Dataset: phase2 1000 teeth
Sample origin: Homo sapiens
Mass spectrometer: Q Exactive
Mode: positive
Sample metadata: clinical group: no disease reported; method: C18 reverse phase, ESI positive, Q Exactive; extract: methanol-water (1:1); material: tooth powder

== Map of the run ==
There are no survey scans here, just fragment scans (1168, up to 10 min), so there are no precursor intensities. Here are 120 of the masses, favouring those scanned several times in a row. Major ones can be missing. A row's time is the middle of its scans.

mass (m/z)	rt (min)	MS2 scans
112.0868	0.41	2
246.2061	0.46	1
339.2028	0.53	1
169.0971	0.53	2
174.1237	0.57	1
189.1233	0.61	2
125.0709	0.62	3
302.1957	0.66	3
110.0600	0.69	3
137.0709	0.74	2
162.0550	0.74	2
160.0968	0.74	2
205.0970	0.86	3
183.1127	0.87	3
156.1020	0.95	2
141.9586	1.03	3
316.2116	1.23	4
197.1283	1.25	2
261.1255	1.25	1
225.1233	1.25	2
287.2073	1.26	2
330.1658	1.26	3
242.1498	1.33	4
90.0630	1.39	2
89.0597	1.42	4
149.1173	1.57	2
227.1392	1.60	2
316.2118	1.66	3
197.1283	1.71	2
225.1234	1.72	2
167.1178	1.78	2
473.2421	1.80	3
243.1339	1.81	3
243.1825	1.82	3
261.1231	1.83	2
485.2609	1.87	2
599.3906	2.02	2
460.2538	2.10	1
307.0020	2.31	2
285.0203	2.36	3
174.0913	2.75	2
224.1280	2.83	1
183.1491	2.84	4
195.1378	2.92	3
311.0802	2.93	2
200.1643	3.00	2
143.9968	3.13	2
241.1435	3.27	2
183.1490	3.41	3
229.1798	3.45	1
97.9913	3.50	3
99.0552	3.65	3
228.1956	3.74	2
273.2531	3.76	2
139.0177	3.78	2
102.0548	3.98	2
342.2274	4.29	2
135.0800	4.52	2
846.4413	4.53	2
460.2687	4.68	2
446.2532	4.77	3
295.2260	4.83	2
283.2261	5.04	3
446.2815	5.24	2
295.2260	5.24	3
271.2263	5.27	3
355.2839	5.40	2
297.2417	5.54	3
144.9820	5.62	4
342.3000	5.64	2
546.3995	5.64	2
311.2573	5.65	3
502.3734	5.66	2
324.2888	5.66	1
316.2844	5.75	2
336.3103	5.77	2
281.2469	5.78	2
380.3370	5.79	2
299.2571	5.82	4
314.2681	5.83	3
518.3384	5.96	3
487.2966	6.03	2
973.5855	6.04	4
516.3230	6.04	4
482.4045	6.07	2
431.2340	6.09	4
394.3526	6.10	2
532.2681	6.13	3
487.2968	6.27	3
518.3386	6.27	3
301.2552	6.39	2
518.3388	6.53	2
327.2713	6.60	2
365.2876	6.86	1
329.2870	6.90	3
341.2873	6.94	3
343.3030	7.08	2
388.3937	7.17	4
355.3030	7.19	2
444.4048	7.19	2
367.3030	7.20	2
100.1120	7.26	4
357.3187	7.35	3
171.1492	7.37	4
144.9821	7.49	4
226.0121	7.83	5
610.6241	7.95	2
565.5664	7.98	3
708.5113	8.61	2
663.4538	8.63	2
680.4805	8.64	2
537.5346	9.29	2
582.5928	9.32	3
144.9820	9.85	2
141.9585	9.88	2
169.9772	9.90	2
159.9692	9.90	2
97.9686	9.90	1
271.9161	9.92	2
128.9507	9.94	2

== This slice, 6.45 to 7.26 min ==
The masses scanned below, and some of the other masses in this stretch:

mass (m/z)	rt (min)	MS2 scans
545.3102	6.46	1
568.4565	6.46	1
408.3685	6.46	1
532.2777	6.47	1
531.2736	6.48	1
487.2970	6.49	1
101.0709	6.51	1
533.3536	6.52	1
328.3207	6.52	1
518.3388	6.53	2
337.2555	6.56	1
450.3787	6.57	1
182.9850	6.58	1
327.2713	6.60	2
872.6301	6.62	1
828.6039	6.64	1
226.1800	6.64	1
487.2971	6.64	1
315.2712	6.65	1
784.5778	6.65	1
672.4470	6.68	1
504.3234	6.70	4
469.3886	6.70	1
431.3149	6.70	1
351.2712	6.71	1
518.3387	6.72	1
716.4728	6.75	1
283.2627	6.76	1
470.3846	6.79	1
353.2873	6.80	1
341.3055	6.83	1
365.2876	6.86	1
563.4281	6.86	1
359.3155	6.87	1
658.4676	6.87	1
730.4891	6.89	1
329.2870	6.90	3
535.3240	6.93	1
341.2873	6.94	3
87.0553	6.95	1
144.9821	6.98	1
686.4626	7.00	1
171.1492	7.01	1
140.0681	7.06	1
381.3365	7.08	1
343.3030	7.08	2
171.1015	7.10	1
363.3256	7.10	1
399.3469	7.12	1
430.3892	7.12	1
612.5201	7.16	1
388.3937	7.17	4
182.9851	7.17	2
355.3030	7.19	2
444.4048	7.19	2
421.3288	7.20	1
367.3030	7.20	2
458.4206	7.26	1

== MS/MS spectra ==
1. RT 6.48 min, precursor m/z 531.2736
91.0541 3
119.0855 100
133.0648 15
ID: Ion formula probably C34H35N4O2+. This ion alone may not settle the call. (p = 0.52).
Peak assignments:
- 119.0855: C9H11+
- 133.0648: C9H9O+

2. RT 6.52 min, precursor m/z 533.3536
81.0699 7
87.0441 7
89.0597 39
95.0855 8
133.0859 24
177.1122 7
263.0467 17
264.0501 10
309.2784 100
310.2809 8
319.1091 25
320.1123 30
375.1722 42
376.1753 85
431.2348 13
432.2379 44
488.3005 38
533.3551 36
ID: By mass alone: 133.0859 C6H13O3+, 95.0855 C7H11+, 89.0597 C4H9O2+, 87.0441 C4H7O2+, 81.0699 C6H9+. Commonly read as 133.0859 (polyethylene glycol unit), 89.0597 (polyethylene glycol unit), though other structures fit.

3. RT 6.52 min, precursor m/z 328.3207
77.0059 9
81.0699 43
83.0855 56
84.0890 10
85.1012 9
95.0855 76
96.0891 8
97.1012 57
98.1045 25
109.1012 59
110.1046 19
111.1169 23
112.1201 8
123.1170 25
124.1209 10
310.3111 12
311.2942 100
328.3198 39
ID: [M+H]+ of C20H41NO2; probably NAE 18:0, CCCCCCCCCCCCCCCCCC(=O)NCCO or a near isomer. (p = 0.78). Class: Organonitrogen compounds.
Peak assignments:
- 81.0699: C6H9+
- 83.0855: C6H11+
- 85.1012: C6H13+
- 95.0855: C7H11+
- 97.1012: C7H13+
- 109.1012: C8H13+
- 111.1169: C8H15+
- 123.1170: C9H15+
- 310.3111: C20H40NO+
- 311.2942: C20H39O2+
- 328.3198: precursor

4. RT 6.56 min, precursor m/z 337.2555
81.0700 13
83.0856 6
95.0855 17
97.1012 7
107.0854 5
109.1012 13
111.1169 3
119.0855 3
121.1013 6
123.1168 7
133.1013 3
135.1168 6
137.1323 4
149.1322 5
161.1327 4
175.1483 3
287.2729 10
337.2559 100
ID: Tentative formulas, best first: C21H37OS+, score 0.89. Assuming C21H37OS+: fragments: 287.2729 C21H35+, 175.1483 C13H19+, 161.1327 C12H17+, 149.1322 C11H17+, 137.1323 C10H17+, 135.1168 C10H15+, 133.1013 C10H13+, 123.1168 C9H15+, 121.1013 C9H13+, 119.0855 C9H11+, 111.1169 C8H15+, 109.1012 C8H13+, 107.0854 C8H11+, 97.1012 C7H13+, 95.0855 C7H11+, 83.0856 C6H11+, 81.0700 C6H9+.

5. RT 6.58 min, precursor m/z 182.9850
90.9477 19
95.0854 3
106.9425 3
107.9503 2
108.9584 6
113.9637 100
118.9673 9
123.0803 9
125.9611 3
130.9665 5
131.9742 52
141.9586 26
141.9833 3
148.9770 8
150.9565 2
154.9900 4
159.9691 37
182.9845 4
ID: Reads as inorganic or metal-containing ion. (p = 0.80)

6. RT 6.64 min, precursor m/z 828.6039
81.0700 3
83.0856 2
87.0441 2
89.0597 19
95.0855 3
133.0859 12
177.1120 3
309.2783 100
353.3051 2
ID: Tentatively CCCCCCCCC=CCCCCCCCC(=O)OCCOCCOCCOCCOCCOCCOCCOCCOCCOCCOCCOCCO or a related isomer (C42H82O14, [M+NH4]+). (p = 0.68).
Peak assignments:
- 89.0597: C4H9O2+
- 133.0859: C6H13O3+
- 309.2783: C20H37O2+

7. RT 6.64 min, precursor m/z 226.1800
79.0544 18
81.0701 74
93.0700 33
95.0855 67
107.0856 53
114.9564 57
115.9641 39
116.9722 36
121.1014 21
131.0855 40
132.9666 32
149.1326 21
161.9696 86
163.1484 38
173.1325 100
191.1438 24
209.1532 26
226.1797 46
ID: Ion formula probably C13H24NO2+. (p = 0.88).
Peak assignments:
- 79.0544: C6H7+
- 81.0701: C6H9+
- 93.0700: C7H9+
- 95.0855: C7H11+
- 107.0856: C8H11+
- 121.1014: C9H13+
- 131.0855: C10H11+
- 149.1326: C11H17+
- 163.1484: C12H19+
- 173.1325: C13H17+
- 191.1438: C13H19O+
- 209.1532: C13H21O2+
- 226.1797: precursor

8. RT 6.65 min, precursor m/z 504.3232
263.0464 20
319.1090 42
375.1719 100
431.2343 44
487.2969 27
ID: [M+NH4]+ of C29H43O4P; best candidate, uncertain: CC(C)(C)c1cc2c(c(C(C)(C)C)c1)OP(=O)(O)Oc1c(cc(C(C)(C)C)cc1C(C)(C)C)C2. (p = 0.63).
Ranked candidates for C29H43O4P [M+NH4]+:
- CC(C)(C)c1cc2c(c(C(C)(C)C)c1)OP(=O)(O)Oc1c(cc(C(C)(C)C)cc1C(C)(C)C)C2, p=63%
- other, p=37%
Peak assignments:
- 263.0464: C13H12O4P+
- 319.1090: C17H20O4P+
- 375.1719: C21H28O4P+
- 431.2343: C25H36O4P+
- 487.2969: C29H44O4P+

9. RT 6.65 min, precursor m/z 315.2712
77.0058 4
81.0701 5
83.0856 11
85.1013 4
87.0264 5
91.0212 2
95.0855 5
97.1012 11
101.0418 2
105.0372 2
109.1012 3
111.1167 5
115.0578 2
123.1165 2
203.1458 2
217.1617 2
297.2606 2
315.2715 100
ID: C19H39OS+; most likely C19H38OS as [M+H]+. No structure assigned. (p = 0.77).
Peak assignments:
- 77.0058: C2H5OS+
- 81.0701: C6H9+
- 83.0856: C6H11+
- 85.1013: C6H13+
- 87.0264: C4H7S+
- 91.0212: C3H7OS+
- 95.0855: C7H11+
- 97.1012: C7H13+
- 101.0418: C5H9S+
- 105.0372: C4H9OS+
- 109.1012: C8H13+
- 111.1167: C8H15+
- 115.0578: C6H11S+
- 123.1165: C9H15+
- 203.1458: C11H23OS+
- 217.1617: C12H25OS+
- 297.2606: C19H37S+
- 315.2715: precursor

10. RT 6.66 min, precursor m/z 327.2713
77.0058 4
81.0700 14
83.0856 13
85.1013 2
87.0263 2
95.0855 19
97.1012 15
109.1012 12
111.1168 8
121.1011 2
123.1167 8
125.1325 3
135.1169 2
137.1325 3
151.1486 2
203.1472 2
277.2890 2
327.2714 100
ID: Ion formula probably C20H39OS+. (p = 0.59).
Peak assignments:
- 77.0058: C2H5OS+
- 81.0700: C6H9+
- 83.0856: C6H11+
- 85.1013: C6H13+
- 87.0263: C4H7S+
- 95.0855: C7H11+
- 97.1012: C7H13+
- 109.1012: C8H13+
- 111.1168: C8H15+
- 121.1011: C9H13+
- 123.1167: C9H15+
- 125.1325: C9H17+
- 135.1169: C10H15+
- 137.1325: C10H17+
- 151.1486: C11H19+
- 203.1472: C11H23OS+
- 277.2890: C20H37+
- 327.2714: precursor

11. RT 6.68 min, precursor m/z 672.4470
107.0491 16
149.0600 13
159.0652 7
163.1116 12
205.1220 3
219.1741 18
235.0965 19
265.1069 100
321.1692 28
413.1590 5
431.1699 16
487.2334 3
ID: C39H62NO8+; most likely C39H58O8 as [M+NH4]+. No structure assigned. (p = 0.90). Class: Benzene and substituted derivatives.
Peak assignments:
- 107.0491: C7H7O+
- 149.0600: C9H9O2+
- 159.0652: C7H11O4+
- 163.1116: C11H15O+
- 219.1741: C15H23O+
- 235.0965: C13H15O4+
- 265.1069: C14H17O5+
- 321.1692: C18H25O5+
- 431.1699: C23H27O8+

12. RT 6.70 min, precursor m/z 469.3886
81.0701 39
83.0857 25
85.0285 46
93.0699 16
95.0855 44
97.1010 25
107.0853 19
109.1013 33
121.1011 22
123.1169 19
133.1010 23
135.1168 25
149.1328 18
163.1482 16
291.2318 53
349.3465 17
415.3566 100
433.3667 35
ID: Ion formula probably C28H53O5+. A better scan would help confirm this. (p = 0.72).
Peak assignments:
- 81.0701: C6H9+
- 83.0857: C6H11+
- 85.0285: C4H5O2+
- 93.0699: C7H9+
- 95.0855: C7H11+
- 97.1010: C7H13+
- 107.0853: C8H11+
- 109.1013: C8H13+
- 121.1011: C9H13+
- 123.1169: C9H15+
- 133.1010: C10H13+
- 135.1168: C10H15+
- 149.1328: C11H17+
- 163.1482: C12H19+
- 349.3465: C24H45O+
- 415.3566: C28H47O2+
- 433.3667: C28H49O3+

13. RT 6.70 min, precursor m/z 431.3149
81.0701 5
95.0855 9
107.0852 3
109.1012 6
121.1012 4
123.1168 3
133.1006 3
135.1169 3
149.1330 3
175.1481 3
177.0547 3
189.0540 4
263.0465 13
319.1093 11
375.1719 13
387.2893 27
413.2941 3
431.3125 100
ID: By mass alone: 149.1330 C11H17+, 135.1169 C10H15+, 133.1006 C10H13+, 123.1168 C9H15+, 121.1012 C9H13+, 109.1012 C8H13+, 107.0852 C8H11+, 95.0855 C7H11+, 81.0701 C6H9+.

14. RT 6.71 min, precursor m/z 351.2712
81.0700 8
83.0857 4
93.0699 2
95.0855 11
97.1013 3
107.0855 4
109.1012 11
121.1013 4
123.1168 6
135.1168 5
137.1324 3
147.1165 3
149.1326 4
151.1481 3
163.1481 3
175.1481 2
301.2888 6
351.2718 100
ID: By mass alone: 163.1481 C12H19+, 151.1481 C11H19+, 149.1326 C11H17+, 147.1165 C11H15+, 137.1324 C10H17+, 135.1168 C10H15+, 123.1168 C9H15+, 121.1013 C9H13+, 109.1012 C8H13+, 107.0855 C8H11+, 97.1013 C7H13+, 95.0855 C7H11+, 93.0699 C7H9+, 83.0857 C6H11+, 81.0700 C6H9+. Tentative formulas, best first: C22H39OS+, score 0.48.

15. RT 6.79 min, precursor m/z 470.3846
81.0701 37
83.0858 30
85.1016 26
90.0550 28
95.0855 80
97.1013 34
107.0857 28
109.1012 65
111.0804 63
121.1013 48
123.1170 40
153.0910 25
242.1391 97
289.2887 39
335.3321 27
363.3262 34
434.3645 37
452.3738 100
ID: Ion C27H52NO5+; neutral C27H51NO5, RDBE 3; structure open.
Peak assignments:
- 81.0701: C6H9+
- 83.0858: C6H11+
- 85.1016: C6H13+
- 90.0550: C3H8NO2+
- 95.0855: C7H11+
- 97.1013: C7H13+
- 107.0857: C8H11+
- 109.1012: C8H13+
- 111.0804: C7H11O+
- 121.1013: C9H13+
- 123.1170: C9H15+
- 153.0910: C9H13O2+
- 242.1391: C12H20NO4+
- 289.2887: C21H37+
- 335.3321: C23H43O+
- 363.3262: C24H43O2+
- 434.3645: C27H48NO3+
- 452.3738: C27H50NO4+

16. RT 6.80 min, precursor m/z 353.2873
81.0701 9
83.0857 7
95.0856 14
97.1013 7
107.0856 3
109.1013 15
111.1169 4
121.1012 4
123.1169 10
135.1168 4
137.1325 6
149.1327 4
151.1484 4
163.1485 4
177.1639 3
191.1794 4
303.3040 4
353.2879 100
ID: By mass alone: 163.1485 C12H19+, 151.1484 C11H19+, 149.1327 C11H17+, 137.1325 C10H17+, 135.1168 C10H15+, 123.1169 C9H15+, 121.1012 C9H13+, 111.1169 C8H15+, 109.1013 C8H13+, 107.0856 C8H11+, 97.1013 C7H13+, 95.0856 C7H11+, 83.0857 C6H11+, 81.0701 C6H9+. Tentative formulas, best first: C22H41OS+, score 0.34.

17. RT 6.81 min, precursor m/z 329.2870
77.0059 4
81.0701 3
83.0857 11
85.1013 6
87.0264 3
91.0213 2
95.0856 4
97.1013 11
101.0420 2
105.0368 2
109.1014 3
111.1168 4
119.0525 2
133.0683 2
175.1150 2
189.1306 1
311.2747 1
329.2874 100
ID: C20H41OS+; most likely C20H40OS as [M+H]+. No structure assigned. (p = 0.75).
Peak assignments:
- 77.0059: C2H5OS+
- 81.0701: C6H9+
- 83.0857: C6H11+
- 85.1013: C6H13+
- 87.0264: C4H7S+
- 91.0213: C3H7OS+
- 95.0856: C7H11+
- 97.1013: C7H13+
- 101.0420: C5H9S+
- 105.0368: C4H9OS+
- 109.1014: C8H13+
- 111.1168: C8H15+
- 119.0525: C5H11OS+
- 133.0683: C6H13OS+
- 175.1150: C9H19OS+
- 189.1306: C10H21OS+
- 329.2874: precursor

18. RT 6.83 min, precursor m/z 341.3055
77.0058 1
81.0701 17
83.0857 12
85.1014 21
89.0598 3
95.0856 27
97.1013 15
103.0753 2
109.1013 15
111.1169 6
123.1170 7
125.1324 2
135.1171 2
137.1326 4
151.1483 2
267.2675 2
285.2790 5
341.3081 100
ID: Tentative formulas, best first: C21H41O3+, score 0.85. Assuming C21H41O3+: fragments: 285.2790 C18H37O2+, 267.2675 C18H35O+, 151.1483 C11H19+, 137.1326 C10H17+, 135.1171 C10H15+, 125.1324 C9H17+, 123.1170 C9H15+, 111.1169 C8H15+, 109.1013 C8H13+, 103.0753 C5H11O2+, 97.1013 C7H13+, 95.0856 C7H11+, 85.1014 C6H13+, 83.0857 C6H11+, 81.0701 C6H9+.

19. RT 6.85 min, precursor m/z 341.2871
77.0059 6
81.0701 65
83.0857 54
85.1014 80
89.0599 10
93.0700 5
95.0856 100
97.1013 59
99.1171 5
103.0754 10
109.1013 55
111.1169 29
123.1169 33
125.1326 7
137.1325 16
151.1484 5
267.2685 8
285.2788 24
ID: By mass alone: 151.1484 C11H19+, 137.1325 C10H17+, 125.1326 C9H17+, 123.1169 C9H15+, 111.1169 C8H15+, 109.1013 C8H13+, 103.0754 C5H11O2+, 99.1171 C7H15+, 97.1013 C7H13+, 95.0856 C7H11+, 89.0599 C4H9O2+, 85.1014 C6H13+, 83.0857 C6H11+, 81.0701 C6H9+.

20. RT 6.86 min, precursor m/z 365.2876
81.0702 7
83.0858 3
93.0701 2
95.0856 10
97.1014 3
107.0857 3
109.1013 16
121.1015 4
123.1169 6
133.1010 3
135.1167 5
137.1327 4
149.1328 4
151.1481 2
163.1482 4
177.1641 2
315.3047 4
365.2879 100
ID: By mass alone: 163.1482 C12H19+, 151.1481 C11H19+, 149.1328 C11H17+, 137.1327 C10H17+, 135.1167 C10H15+, 133.1010 C10H13+, 123.1169 C9H15+, 121.1015 C9H13+, 109.1013 C8H13+, 107.0857 C8H11+, 97.1014 C7H13+, 95.0856 C7H11+, 93.0701 C7H9+, 83.0858 C6H11+, 81.0702 C6H9+. Tentative formulas, best first: C19H41O6+, score 0.15.

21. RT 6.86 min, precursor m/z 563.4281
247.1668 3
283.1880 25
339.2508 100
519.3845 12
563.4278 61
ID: Ion formula probably C32H60NaO6+. (p = 0.67).
Peak assignments:
- 283.1880: C14H28NaO4+
- 339.2508: C18H36NaO4+
- 563.4278: precursor

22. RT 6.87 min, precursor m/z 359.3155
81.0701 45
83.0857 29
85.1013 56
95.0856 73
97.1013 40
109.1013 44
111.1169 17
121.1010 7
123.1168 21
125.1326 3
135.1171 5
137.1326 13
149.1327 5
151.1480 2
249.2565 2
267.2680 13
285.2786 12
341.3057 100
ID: [M+H]+ of C21H42O4. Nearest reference: MG 18:0; the fit is partial.
Peak assignments:
- 81.0701: C6H9+
- 83.0857: C6H11+
- 85.1013: C6H13+
- 95.0856: C7H11+
- 97.1013: C7H13+
- 109.1013: C8H13+
- 111.1169: C8H15+
- 121.1010: C9H13+
- 123.1168: C9H15+
- 125.1326: C9H17+
- 135.1171: C10H15+
- 137.1326: C10H17+
- 151.1480: C11H19+
- 249.2565: C18H33+
- 267.2680: C18H35O+
- 285.2786: C18H37O2+
- 341.3057: C21H41O3+

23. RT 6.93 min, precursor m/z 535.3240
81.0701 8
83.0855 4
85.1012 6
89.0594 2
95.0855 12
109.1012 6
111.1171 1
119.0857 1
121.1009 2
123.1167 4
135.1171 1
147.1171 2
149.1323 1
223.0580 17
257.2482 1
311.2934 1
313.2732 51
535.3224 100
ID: Ion formula probably C28H48NaO8+. This ion alone may not settle the call. (p = 0.56).
Peak assignments:
- 81.0701: C6H9+
- 83.0855: C6H11+
- 85.1012: C6H13+
- 95.0855: C7H11+
- 109.1012: C8H13+
- 123.1167: C9H15+
- 223.0580: C9H12NaO5+
- 313.2732: C19H37O3+
- 535.3224: precursor

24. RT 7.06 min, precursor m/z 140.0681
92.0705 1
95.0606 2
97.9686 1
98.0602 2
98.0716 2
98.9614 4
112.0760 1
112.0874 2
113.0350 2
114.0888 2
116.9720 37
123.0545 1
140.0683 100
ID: Reads as inorganic or metal-containing ion. A better scan would help confirm this. (p = 0.78)

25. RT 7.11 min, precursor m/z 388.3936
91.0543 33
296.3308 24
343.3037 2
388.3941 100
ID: Tentatively N-Benzyldimethylstearyl ammonium, CCCCCCCCCCCCCCCCCC[N+](C)(C)Cc1ccccc1 or a related isomer (C27H50N, [M]+). (p = 0.60).
Peak assignments:
- 91.0543: C7H7+
- 296.3308: C20H42N+
- 388.3941: precursor

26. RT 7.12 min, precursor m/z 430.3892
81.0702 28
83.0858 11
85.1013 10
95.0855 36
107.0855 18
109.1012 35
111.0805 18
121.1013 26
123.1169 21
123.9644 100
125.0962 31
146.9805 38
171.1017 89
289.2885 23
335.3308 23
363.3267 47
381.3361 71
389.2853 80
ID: C25H52NO4+; most likely C25H48O4 as [M+NH4]+. No structure assigned. A better scan would help confirm this. (p = 0.88).
Peak assignments:
- 81.0702: C6H9+
- 83.0858: C6H11+
- 85.1013: C6H13+
- 95.0855: C7H11+
- 107.0855: C8H11+
- 109.1012: C8H13+
- 111.0805: C7H11O+
- 121.1013: C9H13+
- 123.1169: C9H15+
- 125.0962: C8H13O+
- 171.1017: C9H15O3+
- 335.3308: C23H43O+
- 363.3267: C24H43O2+
- 381.3361: C24H45O3+

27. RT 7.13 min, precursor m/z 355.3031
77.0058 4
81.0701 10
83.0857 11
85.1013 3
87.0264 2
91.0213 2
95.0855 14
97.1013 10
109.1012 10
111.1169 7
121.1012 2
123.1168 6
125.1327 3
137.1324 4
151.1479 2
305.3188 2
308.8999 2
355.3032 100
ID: By mass alone: 151.1479 C11H19+, 137.1324 C10H17+, 125.1327 C9H17+, 123.1168 C9H15+, 121.1012 C9H13+, 111.1169 C8H15+, 109.1012 C8H13+, 97.1013 C7H13+, 95.0855 C7H11+, 85.1013 C6H13+, 83.0857 C6H11+, 81.0701 C6H9+. Tentative formulas, best first: C22H43OS+, score 0.25.

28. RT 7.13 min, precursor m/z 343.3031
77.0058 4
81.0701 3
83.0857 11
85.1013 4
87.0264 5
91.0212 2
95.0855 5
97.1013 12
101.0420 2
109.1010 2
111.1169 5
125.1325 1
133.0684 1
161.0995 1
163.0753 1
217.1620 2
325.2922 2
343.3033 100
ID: Precursor loses H2O to 325.2922. By mass alone: 125.1325 C9H17+, 111.1169 C8H15+, 109.1010 C8H13+, 97.1013 C7H13+, 95.0855 C7H11+, 85.1013 C6H13+, 83.0857 C6H11+, 81.0701 C6H9+. Tentative formulas, best first: C21H43OS+, score 0.29.

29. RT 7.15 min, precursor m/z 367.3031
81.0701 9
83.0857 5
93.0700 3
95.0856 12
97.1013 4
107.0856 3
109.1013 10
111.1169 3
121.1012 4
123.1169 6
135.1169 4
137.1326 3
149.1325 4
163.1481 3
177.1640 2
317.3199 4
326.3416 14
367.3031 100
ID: By mass alone: 163.1481 C12H19+, 149.1325 C11H17+, 137.1326 C10H17+, 135.1169 C10H15+, 123.1169 C9H15+, 121.1012 C9H13+, 111.1169 C8H15+, 109.1013 C8H13+, 107.0856 C8H11+, 97.1013 C7H13+, 95.0856 C7H11+, 93.0700 C7H9+, 83.0857 C6H11+, 81.0701 C6H9+.

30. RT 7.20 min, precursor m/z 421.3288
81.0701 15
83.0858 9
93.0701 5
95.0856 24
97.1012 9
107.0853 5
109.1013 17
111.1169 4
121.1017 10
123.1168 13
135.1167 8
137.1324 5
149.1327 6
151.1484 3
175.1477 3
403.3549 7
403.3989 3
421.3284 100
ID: By mass alone: 151.1484 C11H19+, 149.1327 C11H17+, 137.1324 C10H17+, 135.1167 C10H15+, 123.1168 C9H15+, 121.1017 C9H13+, 111.1169 C8H15+, 109.1013 C8H13+, 107.0853 C8H11+, 97.1012 C7H13+, 95.0856 C7H11+, 93.0701 C7H9+, 83.0858 C6H11+, 81.0701 C6H9+. Tentative formulas, best first: C26H45O4+, score 0.40.

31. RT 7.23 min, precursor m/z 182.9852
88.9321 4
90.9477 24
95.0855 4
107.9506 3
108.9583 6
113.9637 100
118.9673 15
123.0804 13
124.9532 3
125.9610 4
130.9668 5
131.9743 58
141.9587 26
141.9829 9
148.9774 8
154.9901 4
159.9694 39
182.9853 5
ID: Reads as inorganic or metal-containing ion. (p = 0.80)

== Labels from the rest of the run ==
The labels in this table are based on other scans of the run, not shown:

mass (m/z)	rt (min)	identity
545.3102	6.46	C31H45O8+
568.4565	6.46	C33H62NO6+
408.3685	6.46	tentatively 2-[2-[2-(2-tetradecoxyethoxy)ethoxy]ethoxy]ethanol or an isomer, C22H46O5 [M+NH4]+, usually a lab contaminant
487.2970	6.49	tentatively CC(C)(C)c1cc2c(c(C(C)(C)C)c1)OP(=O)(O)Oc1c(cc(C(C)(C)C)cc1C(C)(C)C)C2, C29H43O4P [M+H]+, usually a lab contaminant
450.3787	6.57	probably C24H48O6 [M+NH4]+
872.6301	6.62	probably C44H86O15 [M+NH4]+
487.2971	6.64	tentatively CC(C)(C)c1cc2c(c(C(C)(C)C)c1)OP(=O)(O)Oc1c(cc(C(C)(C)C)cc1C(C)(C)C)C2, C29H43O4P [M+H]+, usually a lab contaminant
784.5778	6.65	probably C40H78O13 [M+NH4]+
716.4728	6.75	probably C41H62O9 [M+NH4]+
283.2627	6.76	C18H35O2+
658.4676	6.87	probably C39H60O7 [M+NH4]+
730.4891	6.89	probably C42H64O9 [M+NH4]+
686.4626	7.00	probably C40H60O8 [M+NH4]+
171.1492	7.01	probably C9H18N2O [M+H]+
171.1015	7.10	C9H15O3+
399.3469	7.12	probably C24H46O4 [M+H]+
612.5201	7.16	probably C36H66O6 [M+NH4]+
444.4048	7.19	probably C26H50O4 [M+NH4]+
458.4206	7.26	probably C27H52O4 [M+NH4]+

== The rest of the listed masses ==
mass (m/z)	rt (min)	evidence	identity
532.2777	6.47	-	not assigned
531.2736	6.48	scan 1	tentatively C34H35N4O2+
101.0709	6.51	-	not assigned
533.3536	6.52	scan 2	not assigned
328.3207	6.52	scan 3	likely NAE 18:0 or an isomer, C20H41NO2 [M+H]+
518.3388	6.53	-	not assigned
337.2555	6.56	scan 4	not assigned
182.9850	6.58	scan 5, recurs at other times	probably an inorganic or metal-containing ion (perhaps background, or a peak's tail)
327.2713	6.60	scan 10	tentatively C20H39OS+
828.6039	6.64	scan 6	tentatively CCCCCCCCC=CCCCCCCCC(=O)OCCOCCOCCOCCOCCOCCOCCOCCOCCOCCOCCOCCO or an isomer, C42H82O14 [M+NH4]+, usually a lab contaminant
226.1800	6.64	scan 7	tentatively C13H24NO2+
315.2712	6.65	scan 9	probably C19H38OS [M+H]+
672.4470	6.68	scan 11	probably C39H58O8 [M+NH4]+
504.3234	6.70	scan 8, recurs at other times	tentatively CC(C)(C)c1cc2c(c(C(C)(C)C)c1)OP(=O)(O)Oc1c(cc(C(C)(C)C)cc1C(C)(C)C)C2, C29H43O4P [M+NH4]+, usually a lab contaminant (perhaps background, or a peak's tail)
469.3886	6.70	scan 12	tentatively C28H53O5+
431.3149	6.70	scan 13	not assigned
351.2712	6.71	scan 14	not assigned
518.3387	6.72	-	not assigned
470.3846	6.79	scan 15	C27H52NO5+
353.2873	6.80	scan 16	not assigned
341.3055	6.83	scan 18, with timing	probably [M+H-H2O]+ of the molecule that gives 359.3155 (tentatively MG 18:0 or an isomer)
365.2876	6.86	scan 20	not assigned
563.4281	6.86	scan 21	tentatively C32H60NaO6+
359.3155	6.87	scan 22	tentatively MG 18:0 or an isomer, C21H42O4 [M+H]+
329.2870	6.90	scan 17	probably C20H40OS [M+H]+
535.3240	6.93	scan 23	tentatively C28H48NaO8+
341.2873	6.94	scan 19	not assigned
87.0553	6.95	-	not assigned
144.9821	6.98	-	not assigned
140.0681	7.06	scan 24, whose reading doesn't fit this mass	not assigned
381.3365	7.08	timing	probably [M+H-H2O]+ of the molecule that gives 399.3469 (C24H46O4)
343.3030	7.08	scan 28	not assigned
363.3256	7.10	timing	probably [M+H-2H2O]+ of the molecule that gives 399.3469 (C24H46O4)
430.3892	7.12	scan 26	probably C25H48O4 [M+NH4]+
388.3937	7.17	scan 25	tentatively N-Benzyldimethylstearyl ammonium or an isomer, C27H50N [M]+, usually a lab contaminant
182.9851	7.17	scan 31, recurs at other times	probably an inorganic or metal-containing ion (perhaps background, or a peak's tail)
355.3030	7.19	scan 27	not assigned
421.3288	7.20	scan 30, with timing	probably [M+Na]+ of the molecule that gives 399.3469 (C24H46O4)
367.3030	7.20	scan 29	not assigned

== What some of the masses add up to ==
- At 6.87 min, 2 masses probably come from one molecule, tentatively MG 18:0 or an isomer (C21H42O4): 359.3155 [M+H]+ and 341.3055 [M+H-H2O]+.
- At 7.12 min, 4 masses probably come from one molecule, C24H46O4: 399.3469 [M+H]+, 421.3288 [M+Na]+, 381.3365 [M+H-H2O]+ and 363.3256 [M+H-2H2O]+.